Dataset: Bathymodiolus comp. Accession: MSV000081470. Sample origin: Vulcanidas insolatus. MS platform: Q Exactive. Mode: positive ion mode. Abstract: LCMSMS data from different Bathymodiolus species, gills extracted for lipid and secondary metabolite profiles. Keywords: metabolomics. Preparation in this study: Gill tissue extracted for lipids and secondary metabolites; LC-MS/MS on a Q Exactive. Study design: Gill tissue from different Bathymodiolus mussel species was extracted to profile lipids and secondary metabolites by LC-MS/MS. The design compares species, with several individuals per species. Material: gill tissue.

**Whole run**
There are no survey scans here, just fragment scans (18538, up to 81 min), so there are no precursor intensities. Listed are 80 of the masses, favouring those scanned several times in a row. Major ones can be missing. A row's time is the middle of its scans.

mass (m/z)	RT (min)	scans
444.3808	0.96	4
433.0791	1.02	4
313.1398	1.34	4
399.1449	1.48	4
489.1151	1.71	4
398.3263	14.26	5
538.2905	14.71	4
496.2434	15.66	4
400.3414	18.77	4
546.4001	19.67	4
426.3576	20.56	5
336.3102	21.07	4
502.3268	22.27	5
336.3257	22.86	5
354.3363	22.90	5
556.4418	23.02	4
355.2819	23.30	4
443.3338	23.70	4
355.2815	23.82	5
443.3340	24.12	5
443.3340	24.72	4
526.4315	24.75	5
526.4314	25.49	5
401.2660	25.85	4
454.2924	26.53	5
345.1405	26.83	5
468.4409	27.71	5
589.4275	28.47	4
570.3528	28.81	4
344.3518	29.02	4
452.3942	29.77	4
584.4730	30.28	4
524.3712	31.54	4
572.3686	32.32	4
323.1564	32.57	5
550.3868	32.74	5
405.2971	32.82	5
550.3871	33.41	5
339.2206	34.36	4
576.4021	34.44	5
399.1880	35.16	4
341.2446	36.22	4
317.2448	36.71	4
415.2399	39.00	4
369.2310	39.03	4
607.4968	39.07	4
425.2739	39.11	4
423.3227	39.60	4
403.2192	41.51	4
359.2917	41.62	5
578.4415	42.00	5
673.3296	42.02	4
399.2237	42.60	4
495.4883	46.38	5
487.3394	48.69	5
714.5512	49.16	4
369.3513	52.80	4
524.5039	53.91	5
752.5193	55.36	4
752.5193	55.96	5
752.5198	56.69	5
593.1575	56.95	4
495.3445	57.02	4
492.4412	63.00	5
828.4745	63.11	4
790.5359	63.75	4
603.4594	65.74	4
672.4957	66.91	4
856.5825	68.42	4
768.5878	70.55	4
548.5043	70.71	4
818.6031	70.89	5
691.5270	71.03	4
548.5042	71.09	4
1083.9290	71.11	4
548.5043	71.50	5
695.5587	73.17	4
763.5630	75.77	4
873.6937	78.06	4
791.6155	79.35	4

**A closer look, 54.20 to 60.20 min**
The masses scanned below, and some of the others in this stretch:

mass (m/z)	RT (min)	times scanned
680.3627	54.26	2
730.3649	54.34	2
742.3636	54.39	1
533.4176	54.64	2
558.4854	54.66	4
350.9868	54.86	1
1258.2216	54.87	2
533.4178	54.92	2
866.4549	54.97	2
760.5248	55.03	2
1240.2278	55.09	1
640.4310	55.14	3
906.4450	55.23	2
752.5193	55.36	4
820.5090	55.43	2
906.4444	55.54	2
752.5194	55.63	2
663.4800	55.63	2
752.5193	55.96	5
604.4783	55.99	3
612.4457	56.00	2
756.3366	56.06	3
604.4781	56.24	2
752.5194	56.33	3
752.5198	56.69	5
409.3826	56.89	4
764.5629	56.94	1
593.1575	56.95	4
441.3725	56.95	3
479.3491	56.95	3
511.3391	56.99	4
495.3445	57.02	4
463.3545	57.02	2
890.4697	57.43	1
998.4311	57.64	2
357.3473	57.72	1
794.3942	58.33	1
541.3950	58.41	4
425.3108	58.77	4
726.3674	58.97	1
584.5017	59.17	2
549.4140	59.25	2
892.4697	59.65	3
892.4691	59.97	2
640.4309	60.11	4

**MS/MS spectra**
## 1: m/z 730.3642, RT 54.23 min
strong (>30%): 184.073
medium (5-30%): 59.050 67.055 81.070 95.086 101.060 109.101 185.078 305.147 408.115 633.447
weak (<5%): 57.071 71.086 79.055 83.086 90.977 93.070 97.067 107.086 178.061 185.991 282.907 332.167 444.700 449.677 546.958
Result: Tentative formulas, best first: C35H56NO15+, score 0.40. Fragments with one fitting formula: 109.101 C8H13+, 101.060 C5H9O2+, 95.086 C7H11+, 81.070 C6H9+, 67.055 C5H7+.

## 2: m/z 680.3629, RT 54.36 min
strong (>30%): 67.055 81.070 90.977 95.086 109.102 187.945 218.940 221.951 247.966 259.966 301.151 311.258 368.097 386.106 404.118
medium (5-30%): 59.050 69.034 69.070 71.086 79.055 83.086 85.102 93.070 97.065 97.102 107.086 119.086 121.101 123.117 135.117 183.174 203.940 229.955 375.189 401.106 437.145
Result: Fragments with one fitting formula: 135.117 C10H15+, 123.117 C9H15+, 121.101 C9H13+, 119.086 C9H11+, 109.102 C8H13+, 107.086 C8H11+, 97.102 C7H13+, 97.065 C6H9O+, 95.086 C7H11+, 93.070 C7H9+, 85.102 C6H13+, 83.086 C6H11+, 81.070 C6H9+, 79.055 C6H7+, 71.086 C5H11+, 69.070 C5H9+, 69.034 C4H5O+, 67.055 C5H7+.

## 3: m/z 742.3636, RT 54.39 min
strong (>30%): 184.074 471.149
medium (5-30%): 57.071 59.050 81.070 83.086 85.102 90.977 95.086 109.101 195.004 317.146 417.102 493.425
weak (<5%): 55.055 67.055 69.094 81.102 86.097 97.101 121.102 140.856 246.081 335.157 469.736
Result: Fragments with one fitting formula: 109.101 C8H13+, 95.086 C7H11+, 85.102 C6H13+, 83.086 C6H11+, 81.070 C6H9+, 59.050 C3H7O+.

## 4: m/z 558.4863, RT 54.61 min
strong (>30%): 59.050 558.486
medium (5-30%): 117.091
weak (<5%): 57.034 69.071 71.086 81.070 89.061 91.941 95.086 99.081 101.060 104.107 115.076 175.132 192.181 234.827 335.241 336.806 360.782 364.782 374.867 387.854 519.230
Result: Fragments with one fitting formula: 117.091 C6H13O2+, 57.034 C3H5O+.

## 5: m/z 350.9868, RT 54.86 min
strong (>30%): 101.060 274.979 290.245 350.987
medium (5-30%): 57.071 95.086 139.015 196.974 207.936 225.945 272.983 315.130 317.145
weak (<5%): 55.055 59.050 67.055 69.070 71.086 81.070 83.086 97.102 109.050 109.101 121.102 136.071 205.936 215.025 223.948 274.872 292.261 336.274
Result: Fragments with one fitting formula: 101.060 C5H9O2+, 95.086 C7H11+, 57.071 C4H9+.

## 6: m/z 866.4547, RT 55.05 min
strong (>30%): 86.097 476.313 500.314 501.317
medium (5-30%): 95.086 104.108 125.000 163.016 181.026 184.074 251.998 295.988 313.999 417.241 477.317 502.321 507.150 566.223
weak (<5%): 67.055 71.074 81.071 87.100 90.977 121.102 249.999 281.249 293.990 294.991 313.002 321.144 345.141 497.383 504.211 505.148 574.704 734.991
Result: Fragments with one fitting formula: 104.108 C5H14NO+, 95.086 C7H11+, 86.097 C5H12N+.

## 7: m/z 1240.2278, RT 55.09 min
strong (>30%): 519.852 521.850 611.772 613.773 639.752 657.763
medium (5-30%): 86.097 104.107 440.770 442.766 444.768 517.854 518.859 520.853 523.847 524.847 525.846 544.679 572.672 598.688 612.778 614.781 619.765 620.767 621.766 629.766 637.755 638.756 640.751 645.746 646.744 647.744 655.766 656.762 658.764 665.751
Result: Fragments with one fitting formula: 104.107 C5H14NO+, 86.097 C5H12N+.

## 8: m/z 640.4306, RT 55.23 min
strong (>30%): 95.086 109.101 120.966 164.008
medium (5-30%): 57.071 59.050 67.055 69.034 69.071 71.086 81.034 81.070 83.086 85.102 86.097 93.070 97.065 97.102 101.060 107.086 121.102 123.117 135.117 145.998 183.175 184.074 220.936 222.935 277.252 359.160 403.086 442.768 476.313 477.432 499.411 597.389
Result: The ion is C33H64NNaO7P+. (p = 0.98). Class: Glycerophospholipids.
Annotated peaks:
57.071 C4H9+
59.050 C3H7O+
67.055 C5H7+
69.034 C4H5O+
69.071 C5H9+
71.086 C5H11+
81.034 C5H5O+
81.070 C6H9+
83.086 C6H11+
85.102 C6H13+
86.097 C5H12N+
93.070 C7H9+
95.086 C7H11+
97.065 C6H9O+
97.102 C7H13+
101.060 C5H9O2+
107.086 C8H11+
109.101 C8H13+
121.102 C9H13+
123.117 C9H15+
135.117 C10H15+
145.998 C2H6NNaO3P+
164.008 C2H8NNaO4P+
183.175 C12H23O+
277.252 C17H34NaO+
359.160 C15H29NaO6P+
476.313 C22H48NNaO6P+
477.432 C31H57O3+
597.389 C31H59NaO7P+ loss of C2H5N

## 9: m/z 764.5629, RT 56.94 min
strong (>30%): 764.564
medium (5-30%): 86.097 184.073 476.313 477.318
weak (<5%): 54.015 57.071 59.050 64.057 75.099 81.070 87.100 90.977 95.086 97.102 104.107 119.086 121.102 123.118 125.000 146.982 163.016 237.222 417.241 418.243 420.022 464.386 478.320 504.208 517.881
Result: Fragments with one fitting formula: 104.107 C5H14NO+, 86.097 C5H12N+, 81.070 C6H9+.

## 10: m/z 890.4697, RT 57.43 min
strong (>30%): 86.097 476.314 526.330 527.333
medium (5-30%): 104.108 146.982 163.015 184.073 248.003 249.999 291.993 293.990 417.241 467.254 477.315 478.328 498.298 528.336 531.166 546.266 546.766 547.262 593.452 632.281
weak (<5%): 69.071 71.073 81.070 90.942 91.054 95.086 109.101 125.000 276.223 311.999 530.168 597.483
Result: Fragments with one fitting formula: 104.108 C5H14NO+, 86.097 C5H12N+. Possible markers: 104.108 (choline).

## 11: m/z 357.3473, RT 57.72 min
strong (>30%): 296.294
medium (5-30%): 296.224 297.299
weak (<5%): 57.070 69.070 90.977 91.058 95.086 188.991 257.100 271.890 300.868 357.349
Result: Best ion formula, uncertain: C21H45N2O2+.

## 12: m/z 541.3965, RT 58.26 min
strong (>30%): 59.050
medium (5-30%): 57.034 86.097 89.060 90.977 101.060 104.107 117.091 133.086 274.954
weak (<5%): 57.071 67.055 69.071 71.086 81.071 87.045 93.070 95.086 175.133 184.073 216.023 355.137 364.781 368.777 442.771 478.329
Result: Fragments with one fitting formula: 117.091 C6H13O2+, 104.107 C5H14NO+, 101.060 C5H9O2+, 89.060 C4H9O2+, 86.097 C5H12N+.

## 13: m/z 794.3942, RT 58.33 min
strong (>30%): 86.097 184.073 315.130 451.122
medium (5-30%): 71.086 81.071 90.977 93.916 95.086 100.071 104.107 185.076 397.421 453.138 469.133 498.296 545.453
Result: Fragments with one fitting formula: 104.107 C5H14NO+, 95.086 C7H11+, 86.097 C5H12N+, 71.086 C5H11+.

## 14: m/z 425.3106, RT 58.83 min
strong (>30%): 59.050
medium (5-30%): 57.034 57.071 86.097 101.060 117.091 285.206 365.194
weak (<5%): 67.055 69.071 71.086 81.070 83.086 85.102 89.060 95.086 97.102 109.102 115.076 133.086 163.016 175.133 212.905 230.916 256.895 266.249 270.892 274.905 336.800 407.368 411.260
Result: Fragments with one fitting formula: 117.091 C6H13O2+, 101.060 C5H9O2+, 86.097 C5H12N+.

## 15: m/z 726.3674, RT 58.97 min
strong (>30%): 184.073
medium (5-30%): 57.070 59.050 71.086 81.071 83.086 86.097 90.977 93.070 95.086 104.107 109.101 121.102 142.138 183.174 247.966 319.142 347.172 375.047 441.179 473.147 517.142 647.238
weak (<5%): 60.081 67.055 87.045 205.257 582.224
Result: Fragments with one fitting formula: 121.102 C9H13+, 109.101 C8H13+, 104.107 C5H14NO+, 95.086 C7H11+, 93.070 C7H9+, 86.097 C5H12N+, 83.086 C6H11+, 81.071 C6H9+, 71.086 C5H11+, 57.070 C4H9+.

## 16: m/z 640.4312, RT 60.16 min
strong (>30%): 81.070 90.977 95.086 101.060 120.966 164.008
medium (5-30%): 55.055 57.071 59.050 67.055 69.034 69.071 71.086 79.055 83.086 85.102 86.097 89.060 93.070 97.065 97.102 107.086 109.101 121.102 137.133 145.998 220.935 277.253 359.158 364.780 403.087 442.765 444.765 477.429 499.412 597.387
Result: The ion is C33H64NNaO7P+. (p = 0.98). Class: Glycerophospholipids.
Annotated peaks:
55.055 C4H7+
57.071 C4H9+
59.050 C3H7O+
67.055 C5H7+
69.034 C4H5O+
69.071 C5H9+
71.086 C5H11+
79.055 C6H7+
81.070 C6H9+
83.086 C6H11+
85.102 C6H13+
86.097 C5H12N+
93.070 C7H9+
95.086 C7H11+
97.065 C6H9O+
97.102 C7H13+
101.060 C5H9O2+
107.086 C8H11+
109.101 C8H13+
121.102 C9H13+
137.133 C10H17+
145.998 C2H6NNaO3P+
164.008 C2H8NNaO4P+
277.253 C19H33O+
477.429 C29H58NaO3+

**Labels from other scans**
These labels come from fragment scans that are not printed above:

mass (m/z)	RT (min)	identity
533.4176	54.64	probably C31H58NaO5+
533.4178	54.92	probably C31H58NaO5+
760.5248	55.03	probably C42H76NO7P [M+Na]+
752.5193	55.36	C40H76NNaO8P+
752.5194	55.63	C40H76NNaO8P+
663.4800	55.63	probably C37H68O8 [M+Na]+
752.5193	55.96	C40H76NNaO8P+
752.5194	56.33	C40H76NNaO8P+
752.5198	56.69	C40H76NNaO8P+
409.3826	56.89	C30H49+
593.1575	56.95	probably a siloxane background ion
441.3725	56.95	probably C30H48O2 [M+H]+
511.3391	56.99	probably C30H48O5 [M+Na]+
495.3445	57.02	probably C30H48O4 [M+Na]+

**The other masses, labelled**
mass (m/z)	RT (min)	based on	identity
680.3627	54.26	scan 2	unlabelled
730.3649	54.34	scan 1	unlabelled
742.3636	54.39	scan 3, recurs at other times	unlabelled (perhaps background, or a peak's tail)
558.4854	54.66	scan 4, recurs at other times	unlabelled (perhaps background, or a peak's tail)
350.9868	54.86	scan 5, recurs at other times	unlabelled (perhaps background, or a peak's tail)
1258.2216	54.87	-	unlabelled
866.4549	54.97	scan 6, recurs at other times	unlabelled (perhaps background, or a peak's tail)
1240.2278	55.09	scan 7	unlabelled
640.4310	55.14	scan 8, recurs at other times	C33H64NNaO7P+ (perhaps background, or a peak's tail)
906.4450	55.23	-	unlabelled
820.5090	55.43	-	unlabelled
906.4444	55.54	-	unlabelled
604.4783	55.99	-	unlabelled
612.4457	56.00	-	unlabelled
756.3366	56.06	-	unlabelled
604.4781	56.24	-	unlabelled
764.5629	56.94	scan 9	unlabelled
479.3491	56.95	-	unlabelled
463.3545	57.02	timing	probably [M+Na]+ of the molecule that gives 441.3725 (C30H48O2)
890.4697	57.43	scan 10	unlabelled
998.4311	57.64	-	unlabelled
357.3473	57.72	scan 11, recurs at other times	tentatively C21H45N2O2+ (perhaps background, or a peak's tail)
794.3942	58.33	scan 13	unlabelled
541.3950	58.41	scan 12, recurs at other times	unlabelled (perhaps background, or a peak's tail)
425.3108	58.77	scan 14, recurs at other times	unlabelled (perhaps background, or a peak's tail)
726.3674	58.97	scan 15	unlabelled
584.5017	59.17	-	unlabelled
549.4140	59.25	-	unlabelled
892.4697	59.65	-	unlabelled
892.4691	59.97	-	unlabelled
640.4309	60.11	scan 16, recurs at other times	C33H64NNaO7P+ (perhaps background, or a peak's tail)

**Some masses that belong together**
- At 56.95 min, 2 masses probably come from one molecule, C30H48O2: 441.3725 [M+H]+ and 463.3545 [M+Na]+.